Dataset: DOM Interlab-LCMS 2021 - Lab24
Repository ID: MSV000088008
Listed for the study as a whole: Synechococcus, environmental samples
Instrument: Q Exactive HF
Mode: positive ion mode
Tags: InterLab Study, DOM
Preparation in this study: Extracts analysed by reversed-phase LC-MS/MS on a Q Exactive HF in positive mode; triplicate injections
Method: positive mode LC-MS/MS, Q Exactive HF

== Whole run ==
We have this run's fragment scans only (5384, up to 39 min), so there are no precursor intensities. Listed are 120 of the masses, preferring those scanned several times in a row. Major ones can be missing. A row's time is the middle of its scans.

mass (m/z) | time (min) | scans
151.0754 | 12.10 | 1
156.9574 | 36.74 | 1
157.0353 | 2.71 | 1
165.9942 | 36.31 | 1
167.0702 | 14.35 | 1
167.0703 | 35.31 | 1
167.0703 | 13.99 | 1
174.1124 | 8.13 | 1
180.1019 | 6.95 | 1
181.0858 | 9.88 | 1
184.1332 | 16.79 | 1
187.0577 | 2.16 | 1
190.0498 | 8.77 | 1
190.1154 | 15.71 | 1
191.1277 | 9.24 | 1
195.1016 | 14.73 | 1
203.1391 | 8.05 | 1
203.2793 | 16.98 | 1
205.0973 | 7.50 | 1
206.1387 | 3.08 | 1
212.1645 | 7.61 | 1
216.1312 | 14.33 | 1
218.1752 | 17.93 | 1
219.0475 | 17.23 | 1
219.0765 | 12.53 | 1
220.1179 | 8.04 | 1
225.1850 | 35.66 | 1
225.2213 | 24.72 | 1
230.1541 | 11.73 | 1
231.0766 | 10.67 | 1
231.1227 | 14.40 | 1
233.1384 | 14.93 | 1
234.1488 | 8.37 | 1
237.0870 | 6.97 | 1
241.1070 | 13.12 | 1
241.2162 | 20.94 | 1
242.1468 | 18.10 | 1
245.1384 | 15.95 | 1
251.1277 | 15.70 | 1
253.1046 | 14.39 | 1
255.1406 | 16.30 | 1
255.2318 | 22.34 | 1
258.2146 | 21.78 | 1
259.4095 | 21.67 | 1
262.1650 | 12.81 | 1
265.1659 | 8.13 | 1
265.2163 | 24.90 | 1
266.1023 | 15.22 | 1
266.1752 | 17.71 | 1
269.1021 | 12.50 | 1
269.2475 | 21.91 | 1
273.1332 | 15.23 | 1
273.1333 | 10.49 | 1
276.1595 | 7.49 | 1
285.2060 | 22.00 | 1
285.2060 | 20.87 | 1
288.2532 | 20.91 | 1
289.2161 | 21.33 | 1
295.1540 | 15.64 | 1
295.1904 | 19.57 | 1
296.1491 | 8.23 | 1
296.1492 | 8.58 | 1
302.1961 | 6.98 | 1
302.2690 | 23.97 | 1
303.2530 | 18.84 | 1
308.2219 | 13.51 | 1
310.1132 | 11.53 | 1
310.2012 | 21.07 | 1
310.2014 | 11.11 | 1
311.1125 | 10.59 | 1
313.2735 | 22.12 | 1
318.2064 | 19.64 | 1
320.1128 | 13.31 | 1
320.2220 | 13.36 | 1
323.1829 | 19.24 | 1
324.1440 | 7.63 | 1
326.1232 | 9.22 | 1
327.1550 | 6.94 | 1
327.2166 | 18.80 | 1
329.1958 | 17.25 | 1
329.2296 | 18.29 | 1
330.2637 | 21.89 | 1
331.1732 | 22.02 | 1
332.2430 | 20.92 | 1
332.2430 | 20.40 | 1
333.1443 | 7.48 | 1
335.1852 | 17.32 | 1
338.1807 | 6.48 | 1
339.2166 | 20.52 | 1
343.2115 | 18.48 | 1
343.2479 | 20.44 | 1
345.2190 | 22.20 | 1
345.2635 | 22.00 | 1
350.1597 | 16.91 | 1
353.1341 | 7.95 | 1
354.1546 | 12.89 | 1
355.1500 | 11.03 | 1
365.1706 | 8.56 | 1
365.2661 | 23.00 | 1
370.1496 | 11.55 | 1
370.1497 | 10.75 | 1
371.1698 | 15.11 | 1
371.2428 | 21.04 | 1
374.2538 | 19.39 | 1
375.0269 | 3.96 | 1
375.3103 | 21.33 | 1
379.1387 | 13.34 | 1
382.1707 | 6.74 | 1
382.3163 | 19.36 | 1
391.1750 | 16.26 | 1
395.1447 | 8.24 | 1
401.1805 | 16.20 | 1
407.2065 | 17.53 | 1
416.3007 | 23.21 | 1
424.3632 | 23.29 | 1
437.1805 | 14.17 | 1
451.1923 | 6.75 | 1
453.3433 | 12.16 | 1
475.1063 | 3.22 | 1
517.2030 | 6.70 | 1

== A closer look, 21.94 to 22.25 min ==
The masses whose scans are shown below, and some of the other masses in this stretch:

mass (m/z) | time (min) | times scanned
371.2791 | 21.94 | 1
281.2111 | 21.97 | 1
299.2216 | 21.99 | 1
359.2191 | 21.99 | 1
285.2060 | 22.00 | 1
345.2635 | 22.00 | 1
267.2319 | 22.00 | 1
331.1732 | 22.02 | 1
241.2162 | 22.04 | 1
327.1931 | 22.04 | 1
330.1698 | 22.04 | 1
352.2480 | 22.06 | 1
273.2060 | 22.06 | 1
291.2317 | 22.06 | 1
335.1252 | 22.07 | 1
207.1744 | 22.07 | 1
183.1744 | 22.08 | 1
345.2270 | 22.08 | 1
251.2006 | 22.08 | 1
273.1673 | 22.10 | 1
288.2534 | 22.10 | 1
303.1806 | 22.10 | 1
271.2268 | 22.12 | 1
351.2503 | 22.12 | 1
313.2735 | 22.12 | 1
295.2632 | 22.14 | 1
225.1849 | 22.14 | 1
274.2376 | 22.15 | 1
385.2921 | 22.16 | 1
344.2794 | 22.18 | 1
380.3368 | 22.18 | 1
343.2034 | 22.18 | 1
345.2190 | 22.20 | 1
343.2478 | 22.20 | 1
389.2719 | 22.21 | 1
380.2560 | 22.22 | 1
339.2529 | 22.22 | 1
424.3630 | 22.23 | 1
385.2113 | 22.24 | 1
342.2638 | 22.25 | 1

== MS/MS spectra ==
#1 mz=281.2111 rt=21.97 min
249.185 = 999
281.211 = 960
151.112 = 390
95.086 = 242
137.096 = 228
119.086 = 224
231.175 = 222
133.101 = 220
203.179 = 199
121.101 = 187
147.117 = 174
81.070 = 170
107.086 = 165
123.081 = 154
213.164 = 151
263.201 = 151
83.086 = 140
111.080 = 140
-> The ion is C17H29O3+.
Peaks:
  281.211: C17H29O3+ (precursor)
  263.201: C17H27O2+
  249.185: C16H25O2+
  231.175: C16H23O+
  213.164: C16H21+
  203.179: C15H23+
  151.112: C10H15O+
  147.117: C11H15+
  137.096: C9H13O+
  133.101: C10H13+
  123.081: C8H11O+
  121.101: C9H13+
  119.086: C9H11+
  111.080: C7H11O+
  107.086: C8H11+
  95.086: C7H11+
  83.086: C6H11+
  81.070: C6H9+

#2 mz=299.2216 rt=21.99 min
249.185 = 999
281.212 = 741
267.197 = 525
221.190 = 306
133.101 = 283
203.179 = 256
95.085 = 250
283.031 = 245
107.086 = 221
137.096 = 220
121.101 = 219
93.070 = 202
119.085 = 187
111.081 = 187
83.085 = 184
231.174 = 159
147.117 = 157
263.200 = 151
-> Ion C17H31O4+, likely [M+H]+ of C17H30O4; structure open.
Peaks:
  281.212: C17H29O3+
  263.200: C17H27O2+
  249.185: C16H25O2+
  231.174: C16H23O+
  221.190: C15H25O+
  203.179: C15H23+
  147.117: C11H15+
  137.096: C9H13O+
  133.101: C10H13+
  121.101: C9H13+
  119.085: C9H11+
  111.081: C7H11O+
  107.086: C8H11+
  95.085: C7H11+
  93.070: C7H9+
  83.085: C6H11+

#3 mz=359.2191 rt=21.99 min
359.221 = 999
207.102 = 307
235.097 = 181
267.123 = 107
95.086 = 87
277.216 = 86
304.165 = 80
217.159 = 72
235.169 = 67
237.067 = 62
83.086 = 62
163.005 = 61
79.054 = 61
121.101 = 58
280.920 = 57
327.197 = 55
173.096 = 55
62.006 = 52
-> Ion C20H32NaO4+, likely [M+Na]+ of C20H32O4; structure open. This scan alone may not settle the call.
Peaks:
  359.221: C20H32NaO4+ (precursor)
  304.165: C16H25NaO4+•
  277.216: C18H29O2+
  235.169: C15H23O2+
  217.159: C15H21O+
  207.102: C12H15O3+
  173.096: C12H13O+
  121.101: C9H13+
  95.086: C7H11+
  83.086: C6H11+
  79.054: C6H7+

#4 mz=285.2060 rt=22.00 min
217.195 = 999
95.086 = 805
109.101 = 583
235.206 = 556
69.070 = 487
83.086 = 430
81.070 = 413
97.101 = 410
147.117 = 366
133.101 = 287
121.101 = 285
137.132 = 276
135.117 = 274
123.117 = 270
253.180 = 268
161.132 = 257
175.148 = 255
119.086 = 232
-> Level 3: related to the [M+H]+ ion of Nephrosteranic acid, CCCCCCCCCCCC1OC(=O)C(C)C1C(=O)O, with -CH2 (-14.0157 Da). 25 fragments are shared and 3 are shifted. So [M+H]+ of C16H28O4. The link is tentative.
Peaks:
  175.148: C13H19+
  147.117: C11H15+
  137.132: C10H17+
  135.117: C10H15+
  133.101: C10H13+
  123.117: C9H15+
  121.101: C9H13+
  119.086: C9H11+
  109.101: C8H13+
  97.101: C7H13+
  95.086: C7H11+
  83.086: C6H11+
  81.070: C6H9+
  69.070: C5H9+

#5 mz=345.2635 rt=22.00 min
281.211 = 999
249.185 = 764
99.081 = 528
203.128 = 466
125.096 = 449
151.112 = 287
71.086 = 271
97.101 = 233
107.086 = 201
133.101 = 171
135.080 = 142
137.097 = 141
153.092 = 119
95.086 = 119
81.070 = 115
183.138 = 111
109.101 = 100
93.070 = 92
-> Ion C19H37O5+, likely [M+H]+ of C19H36O5; structure open.
Peaks:
  281.211: C17H29O3+
  249.185: C16H25O2+
  203.128: C10H19O4+
  183.138: C11H19O2+
  153.092: C9H13O2+
  151.112: C10H15O+
  137.097: C9H13O+
  135.080: C9H11O+
  133.101: C10H13+
  125.096: C8H13O+
  109.101: C8H13+
  107.086: C8H11+
  99.081: C6H11O+
  97.101: C7H13+
  95.086: C7H11+
  93.070: C7H9+
  81.070: C6H9+
  71.086: C5H11+

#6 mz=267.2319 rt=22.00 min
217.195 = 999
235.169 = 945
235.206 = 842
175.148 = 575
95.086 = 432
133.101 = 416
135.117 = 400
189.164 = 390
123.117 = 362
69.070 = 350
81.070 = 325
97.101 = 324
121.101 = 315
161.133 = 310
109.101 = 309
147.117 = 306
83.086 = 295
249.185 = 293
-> A weak lead: FA 16:1;O methyl ester, C17H32O3, [M+H-H2O]+.
Peaks:
  235.206: C16H27O+
  217.195: C16H25+
  189.164: C14H21+
  135.117: C10H15+
  133.101: C10H13+
  123.117: C9H15+
  121.101: C9H13+
  109.101: C8H13+
  97.101: C7H13+
  95.086: C7H11+
  83.086: C6H11+
  81.070: C6H9+
  69.070: C5H9+

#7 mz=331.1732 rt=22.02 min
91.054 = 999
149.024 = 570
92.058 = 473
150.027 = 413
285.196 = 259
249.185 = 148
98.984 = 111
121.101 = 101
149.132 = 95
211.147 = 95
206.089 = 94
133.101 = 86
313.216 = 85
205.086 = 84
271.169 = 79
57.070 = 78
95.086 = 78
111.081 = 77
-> Likely Benzyl butyl phthalate, CCCCOC(=O)c1ccccc1C(=O)OCc1ccccc1 or a close isomer (C19H20O4, [M+NH4]+). The selected precursor is its M+1 isotope peak.

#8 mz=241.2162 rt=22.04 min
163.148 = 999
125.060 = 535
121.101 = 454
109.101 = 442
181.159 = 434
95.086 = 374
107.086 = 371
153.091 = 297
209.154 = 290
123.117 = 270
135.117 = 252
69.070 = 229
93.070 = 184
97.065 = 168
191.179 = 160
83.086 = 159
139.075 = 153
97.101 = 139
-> Ion C15H29O2+, likely [M+H]+ of C15H28O2; structure open.
Peaks:
  191.179: C14H23+
  181.159: C12H21O+
  163.148: C12H19+
  123.117: C9H15+
  121.101: C9H13+
  109.101: C8H13+
  107.086: C8H11+
  97.101: C7H13+
  97.065: C6H9O+
  95.086: C7H11+
  93.070: C7H9+
  83.086: C6H11+
  69.070: C5H9+

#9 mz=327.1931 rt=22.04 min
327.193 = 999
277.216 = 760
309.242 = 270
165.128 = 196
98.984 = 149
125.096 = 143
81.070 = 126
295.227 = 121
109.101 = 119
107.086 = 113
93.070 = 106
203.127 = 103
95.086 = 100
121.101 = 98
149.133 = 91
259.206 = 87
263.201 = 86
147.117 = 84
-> The ion is C19H28NaO3+. This ion alone may not settle the call.
Peaks:
  327.193: C19H28NaO3+ (precursor)
  263.201: C17H27O2+
  259.206: C18H27O+
  165.128: C11H17O+
  149.133: C11H17+
  147.117: C11H15+
  125.096: C8H13O+
  121.101: C9H13+
  109.101: C8H13+
  107.086: C8H11+
  95.086: C7H11+
  93.070: C7H9+
  81.070: C6H9+

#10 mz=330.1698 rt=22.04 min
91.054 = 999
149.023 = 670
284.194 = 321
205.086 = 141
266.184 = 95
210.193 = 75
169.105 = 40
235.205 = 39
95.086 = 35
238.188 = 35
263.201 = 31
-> Likely Benzyl butyl phthalate, CCCCOC(=O)c1ccccc1C(=O)OCc1ccccc1 or a close isomer (C19H20O4, [M+NH4]+).
Peaks:
  205.086: C12H13O3+
  149.023: C8H5O3+
  91.054: C7H7+
Structure candidates for C19H20O4 [M+NH4]+, most likely first:
  Benzyl butyl phthalate, CCCCOC(=O)c1ccccc1C(=O)OCc1ccccc1: 0.42
  something else: 0.58

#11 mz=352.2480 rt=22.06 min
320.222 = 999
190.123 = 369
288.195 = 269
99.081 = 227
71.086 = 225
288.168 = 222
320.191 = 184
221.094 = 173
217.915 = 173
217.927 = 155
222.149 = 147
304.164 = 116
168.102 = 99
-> Tentative composition C20H34NO4+.
Peaks:
  320.222: C19H30NO3+
  288.195: C18H26NO2+
  222.149: C13H20NO2+
  190.123: C12H16NO+
  168.102: C9H14NO2+
  99.081: C6H11O+
  71.086: C5H11+

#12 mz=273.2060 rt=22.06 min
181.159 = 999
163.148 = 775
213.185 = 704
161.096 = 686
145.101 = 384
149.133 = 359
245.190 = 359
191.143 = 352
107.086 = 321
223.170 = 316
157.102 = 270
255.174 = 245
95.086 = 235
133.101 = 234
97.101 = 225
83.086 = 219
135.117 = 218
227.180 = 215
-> Ion C15H29O4+, likely [M+H]+ of C15H28O4; structure open. Likely class: Fatty Acyls.
Peaks:
  223.170: C14H23O2+
  213.185: C13H25O2+
  191.143: C13H19O+
  181.159: C12H21O+
  163.148: C12H19+
  157.102: C12H13+
  149.133: C11H17+
  145.101: C11H13+
  135.117: C10H15+
  133.101: C10H13+
  107.086: C8H11+
  97.101: C7H13+
  95.086: C7H11+
  83.086: C6H11+

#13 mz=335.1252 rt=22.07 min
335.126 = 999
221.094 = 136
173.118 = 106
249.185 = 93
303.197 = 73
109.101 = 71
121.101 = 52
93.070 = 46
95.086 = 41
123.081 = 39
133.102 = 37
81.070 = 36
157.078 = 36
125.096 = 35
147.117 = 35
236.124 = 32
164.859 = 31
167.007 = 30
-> Comes out with scan 10, and together they fit one molecule, C19H20O4, as [M+NH4]+ there and [M+Na]+ here. So this ion is probably C19H20NaO4+.
Peaks:
  335.126: C19H20NaO4+ (precursor)
  221.094: C14H14NaO+
  147.117: C11H15+
  133.102: C10H13+
  125.096: C8H13O+
  123.081: C8H11O+
  121.101: C9H13+
  109.101: C8H13+
  95.086: C7H11+
  93.070: C7H9+
  81.070: C6H9+

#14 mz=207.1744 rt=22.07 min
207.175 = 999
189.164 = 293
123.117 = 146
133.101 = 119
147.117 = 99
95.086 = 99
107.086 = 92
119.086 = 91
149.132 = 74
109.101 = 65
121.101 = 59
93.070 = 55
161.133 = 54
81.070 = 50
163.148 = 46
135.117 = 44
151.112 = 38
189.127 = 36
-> The ion is C14H23O+.
Peaks:
  207.175: C14H23O+ (precursor)
  189.164: C14H21+
  163.148: C12H19+
  161.133: C12H17+
  151.112: C10H15O+
  149.132: C11H17+
  147.117: C11H15+
  135.117: C10H15+
  133.101: C10H13+
  123.117: C9H15+
  121.101: C9H13+
  119.086: C9H11+
  109.101: C8H13+
  107.086: C8H11+
  95.086: C7H11+
  93.070: C7H9+
  81.070: C6H9+

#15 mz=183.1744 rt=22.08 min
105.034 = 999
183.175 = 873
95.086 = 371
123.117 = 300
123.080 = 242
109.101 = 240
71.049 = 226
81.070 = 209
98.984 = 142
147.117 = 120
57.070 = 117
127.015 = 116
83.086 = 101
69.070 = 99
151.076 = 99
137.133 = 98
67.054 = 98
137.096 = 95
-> Ion C12H23O+, likely [M+H]+ of C12H22O; structure open.

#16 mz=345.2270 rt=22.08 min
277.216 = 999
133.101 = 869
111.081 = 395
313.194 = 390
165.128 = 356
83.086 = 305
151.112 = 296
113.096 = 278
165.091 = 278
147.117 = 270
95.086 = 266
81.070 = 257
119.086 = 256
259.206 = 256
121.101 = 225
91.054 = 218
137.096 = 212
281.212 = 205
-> Ion C18H33O6+, likely [M+H]+ of C18H32O6; structure open.
Peaks:
  281.212: C17H29O3+
  165.128: C11H17O+
  165.091: C10H13O2+
  151.112: C10H15O+
  147.117: C11H15+
  137.096: C9H13O+
  133.101: C10H13+
  121.101: C9H13+
  119.086: C9H11+
  113.096: C7H13O+
  111.081: C7H11O+
  95.086: C7H11+
  91.054: C7H7+
  83.086: C6H11+
  81.070: C6H9+

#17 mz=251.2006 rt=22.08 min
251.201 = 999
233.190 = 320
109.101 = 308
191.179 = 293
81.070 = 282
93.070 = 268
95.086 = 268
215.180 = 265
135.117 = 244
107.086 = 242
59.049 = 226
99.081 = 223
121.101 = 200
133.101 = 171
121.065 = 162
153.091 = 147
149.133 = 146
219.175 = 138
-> Ion C16H27O2+, likely [M+H]+ of C16H26O2; structure open.
Peaks:
  251.201: C16H27O2+ (precursor)
  233.190: C16H25O+
  219.175: C15H23O+
  215.180: C16H23+
  191.179: C14H23+
  153.091: C9H13O2+
  149.133: C11H17+
  135.117: C10H15+
  133.101: C10H13+
  121.101: C9H13+
  121.065: C8H9O+
  109.101: C8H13+
  107.086: C8H11+
  99.081: C6H11O+
  95.086: C7H11+
  93.070: C7H9+
  81.070: C6H9+
  59.049: C3H7O+
Structure candidates for C16H26O2 [M+H]+, most likely first:
  Sclareolide, CC1(C)CCCC2(C)C1CCC1(C)OC(=O)CC12: 0.11
  something else: 0.89

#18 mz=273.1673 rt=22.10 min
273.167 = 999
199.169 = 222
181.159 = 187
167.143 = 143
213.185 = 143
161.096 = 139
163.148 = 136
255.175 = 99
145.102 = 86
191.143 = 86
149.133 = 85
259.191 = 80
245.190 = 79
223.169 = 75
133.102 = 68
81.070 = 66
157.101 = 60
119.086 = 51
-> By mass alone: 163.148 C12H19+, 157.101 C12H13+, 149.133 C11H17+, 145.102 C11H13+, 133.102 C10H13+, 119.086 C9H11+, 81.070 C6H9+.

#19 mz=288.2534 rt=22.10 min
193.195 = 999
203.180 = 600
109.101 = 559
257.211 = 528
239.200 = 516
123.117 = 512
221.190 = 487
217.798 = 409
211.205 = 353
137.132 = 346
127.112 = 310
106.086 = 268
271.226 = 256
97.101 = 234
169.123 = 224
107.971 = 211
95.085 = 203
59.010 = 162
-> The ion is C16H34NO3+.
Peaks:
  257.211: C15H29O3+
  239.200: C15H27O2+
  221.190: C15H25O+
  211.205: C14H27O+
  203.180: C15H23+
  193.195: C14H25+
  137.132: C10H17+
  127.112: C8H15O+
  123.117: C9H15+
  109.101: C8H13+
  97.101: C7H13+
  95.085: C7H11+

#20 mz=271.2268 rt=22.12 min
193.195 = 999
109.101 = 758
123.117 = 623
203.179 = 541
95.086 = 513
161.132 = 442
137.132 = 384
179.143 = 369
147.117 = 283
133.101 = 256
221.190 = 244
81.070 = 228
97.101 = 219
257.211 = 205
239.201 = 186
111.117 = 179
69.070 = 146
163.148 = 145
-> The ion is C16H31O3+.
Peaks:
  257.211: C15H29O3+
  239.201: C15H27O2+
  221.190: C15H25O+
  203.179: C15H23+
  193.195: C14H25+
  147.117: C11H15+
  137.132: C10H17+
  133.101: C10H13+
  123.117: C9H15+
  111.117: C8H15+
  109.101: C8H13+
  97.101: C7H13+
  95.086: C7H11+
  81.070: C6H9+
  69.070: C5H9+

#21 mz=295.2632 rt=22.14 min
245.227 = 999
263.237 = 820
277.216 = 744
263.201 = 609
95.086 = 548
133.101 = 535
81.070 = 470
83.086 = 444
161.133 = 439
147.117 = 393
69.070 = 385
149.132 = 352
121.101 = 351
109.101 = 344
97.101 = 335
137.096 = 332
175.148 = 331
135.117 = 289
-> The ion is C19H35O2+.
Peaks:
  263.237: C18H31O+
  245.227: C18H29+
  161.133: C12H17+
  149.132: C11H17+
  147.117: C11H15+
  137.096: C9H13O+
  135.117: C10H15+
  133.101: C10H13+
  121.101: C9H13+
  109.101: C8H13+
  97.101: C7H13+
  95.086: C7H11+
  83.086: C6H11+
  81.070: C6H9+
  69.070: C5H9+

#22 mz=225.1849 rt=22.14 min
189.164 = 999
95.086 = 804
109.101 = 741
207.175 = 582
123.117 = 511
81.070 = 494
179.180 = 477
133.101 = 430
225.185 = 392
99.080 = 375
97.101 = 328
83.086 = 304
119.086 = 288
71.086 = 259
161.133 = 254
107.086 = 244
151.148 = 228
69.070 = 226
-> The ion is C14H25O2+.
Peaks:
  225.185: C14H25O2+ (precursor)
  207.175: C14H23O+
  189.164: C14H21+
  179.180: C13H23+
  161.133: C12H17+
  151.148: C11H19+
  123.117: C9H15+
  119.086: C9H11+
  109.101: C8H13+
  107.086: C8H11+
  99.080: C6H11O+
  97.101: C7H13+
  95.086: C7H11+
  83.086: C6H11+
  81.070: C6H9+
  71.086: C5H11+
  69.070: C5H9+

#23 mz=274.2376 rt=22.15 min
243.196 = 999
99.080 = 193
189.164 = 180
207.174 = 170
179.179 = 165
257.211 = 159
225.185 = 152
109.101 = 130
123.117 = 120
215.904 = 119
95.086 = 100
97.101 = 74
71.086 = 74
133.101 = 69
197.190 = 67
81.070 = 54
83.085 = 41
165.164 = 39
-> The ion is C15H32NO3+.
Peaks:
  257.211: C15H29O3+
  243.196: C14H27O3+
  225.185: C14H25O2+
  207.174: C14H23O+
  197.190: C13H25O+
  189.164: C14H21+
  179.179: C13H23+
  133.101: C10H13+
  123.117: C9H15+
  109.101: C8H13+
  99.080: C6H11O+
  97.101: C7H13+
  95.086: C7H11+
  83.085: C6H11+
  81.070: C6H9+
  71.086: C5H11+

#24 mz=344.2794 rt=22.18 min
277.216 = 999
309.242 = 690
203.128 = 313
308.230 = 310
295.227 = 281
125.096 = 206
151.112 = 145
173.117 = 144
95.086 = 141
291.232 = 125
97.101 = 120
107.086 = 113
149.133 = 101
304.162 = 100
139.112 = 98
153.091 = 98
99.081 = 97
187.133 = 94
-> Ion C19H38NO4+, likely [M+NH4]+ of C19H34O4; structure open.
Peaks:
  309.242: C19H33O3+
  295.227: C18H31O3+
  291.232: C19H31O2+
  277.216: C18H29O2+
  203.128: C10H19O4+
  187.133: C10H19O3+
  173.117: C9H17O3+
  153.091: C9H13O2+
  151.112: C10H15O+
  149.133: C11H17+
  139.112: C9H15O+
  125.096: C8H13O+
  107.086: C8H11+
  99.081: C6H11O+
  97.101: C7H13+
  95.086: C7H11+

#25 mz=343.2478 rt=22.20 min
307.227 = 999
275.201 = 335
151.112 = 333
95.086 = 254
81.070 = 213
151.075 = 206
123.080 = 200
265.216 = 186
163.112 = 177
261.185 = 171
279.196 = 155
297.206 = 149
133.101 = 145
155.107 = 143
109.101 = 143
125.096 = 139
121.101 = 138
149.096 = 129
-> Ion C19H35O5+, likely [M+H]+ of C19H34O5; structure open.
Peaks:
  307.227: C19H31O3+
  297.206: C17H29O4+
  279.196: C17H27O3+
  275.201: C18H27O2+
  265.216: C17H29O2+
  261.185: C17H25O2+
  163.112: C11H15O+
  155.107: C9H15O2+
  151.112: C10H15O+
  151.075: C9H11O2+
  149.096: C10H13O+
  133.101: C10H13+
  125.096: C8H13O+
  123.080: C8H11O+
  121.101: C9H13+
  109.101: C8H13+
  95.086: C7H11+
  81.070: C6H9+

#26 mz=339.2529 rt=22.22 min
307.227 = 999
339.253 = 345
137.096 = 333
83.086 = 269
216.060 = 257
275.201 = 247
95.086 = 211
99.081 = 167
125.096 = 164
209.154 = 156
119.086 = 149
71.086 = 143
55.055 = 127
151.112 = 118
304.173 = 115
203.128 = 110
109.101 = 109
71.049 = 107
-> The ion is C20H35O4+.
Peaks:
  339.253: C20H35O4+ (precursor)
  307.227: C19H31O3+
  275.201: C18H27O2+
  209.154: C13H21O2+
  203.128: C10H19O4+
  151.112: C10H15O+
  137.096: C9H13O+
  125.096: C8H13O+
  119.086: C9H11+
  109.101: C8H13+
  99.081: C6H11O+
  95.086: C7H11+
  83.086: C6H11+
  71.086: C5H11+
  71.049: C4H7O+
  55.055: C4H7+

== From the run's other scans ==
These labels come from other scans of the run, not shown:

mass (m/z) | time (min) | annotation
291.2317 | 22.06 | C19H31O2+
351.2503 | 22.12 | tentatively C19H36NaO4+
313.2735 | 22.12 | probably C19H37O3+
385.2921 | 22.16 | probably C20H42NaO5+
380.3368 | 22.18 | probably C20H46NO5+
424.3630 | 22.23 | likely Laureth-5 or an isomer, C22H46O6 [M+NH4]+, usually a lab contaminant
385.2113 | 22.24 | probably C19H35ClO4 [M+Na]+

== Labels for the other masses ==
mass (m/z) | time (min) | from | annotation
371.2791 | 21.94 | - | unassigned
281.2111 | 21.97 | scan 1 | C17H29O3+
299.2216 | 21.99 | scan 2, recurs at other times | probably C17H30O4 [M+H]+ (perhaps background, or a peak's tail)
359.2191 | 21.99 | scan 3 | probably C20H32O4 [M+Na]+
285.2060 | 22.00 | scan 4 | probably C16H28O4 [M+H]+
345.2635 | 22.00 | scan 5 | probably C19H36O5 [M+H]+
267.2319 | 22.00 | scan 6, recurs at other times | tentatively FA 16:1;O methyl ester, C17H32O3 [M+H-H2O]+ (perhaps background, or a peak's tail)
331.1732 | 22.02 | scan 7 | perhaps an isotope peak of C19H24NO4+
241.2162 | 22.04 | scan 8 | probably C15H28O2 [M+H]+
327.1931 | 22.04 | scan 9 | probably C19H28NaO3+
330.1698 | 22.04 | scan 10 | likely Benzyl butyl phthalate or an isomer, C19H20O4 [M+NH4]+, usually a lab contaminant
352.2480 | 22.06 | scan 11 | tentatively C20H34NO4+
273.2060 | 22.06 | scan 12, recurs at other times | probably C15H28O4 [M+H]+ (perhaps background, or a peak's tail)
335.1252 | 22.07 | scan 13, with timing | probably [M+Na]+ of the molecule that gives 330.1698 (likely Benzyl butyl phthalate or an isomer), usually a lab contaminant
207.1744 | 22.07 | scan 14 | C14H23O+
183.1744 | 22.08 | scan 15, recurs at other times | probably C12H22O [M+H]+ (perhaps background, or a peak's tail)
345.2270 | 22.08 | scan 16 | probably C18H32O6 [M+H]+
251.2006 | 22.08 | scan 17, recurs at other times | probably C16H26O2 [M+H]+ (perhaps background, or a peak's tail)
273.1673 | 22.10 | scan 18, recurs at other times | unassigned (perhaps background, or a peak's tail)
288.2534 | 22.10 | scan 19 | C16H34NO3+
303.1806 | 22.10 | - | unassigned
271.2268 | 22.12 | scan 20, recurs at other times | C16H31O3+ (perhaps background, or a peak's tail)
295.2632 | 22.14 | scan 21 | C19H35O2+
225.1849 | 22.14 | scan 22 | C14H25O2+
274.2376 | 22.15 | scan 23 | C15H32NO3+
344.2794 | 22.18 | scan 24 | probably C19H34O4 [M+NH4]+
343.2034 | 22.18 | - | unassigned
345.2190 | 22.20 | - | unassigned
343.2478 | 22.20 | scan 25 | probably C19H34O5 [M+H]+
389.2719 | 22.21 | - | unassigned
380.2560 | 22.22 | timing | probably [M+NH4]+ of the molecule that gives 385.2113 (C19H35ClO4)
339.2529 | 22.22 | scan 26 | C20H35O4+
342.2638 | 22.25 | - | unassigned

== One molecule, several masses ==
- At 22.04 min, 2 masses probably come from one molecule, likely Benzyl butyl phthalate or an isomer (C19H20O4), usually a lab contaminant: 330.1698 [M+NH4]+ and 335.1252 [M+Na]+.
- At 22.24 min, 2 masses probably come from one molecule, C19H35ClO4: 385.2113 [M+Na]+ and 380.2560 [M+NH4]+.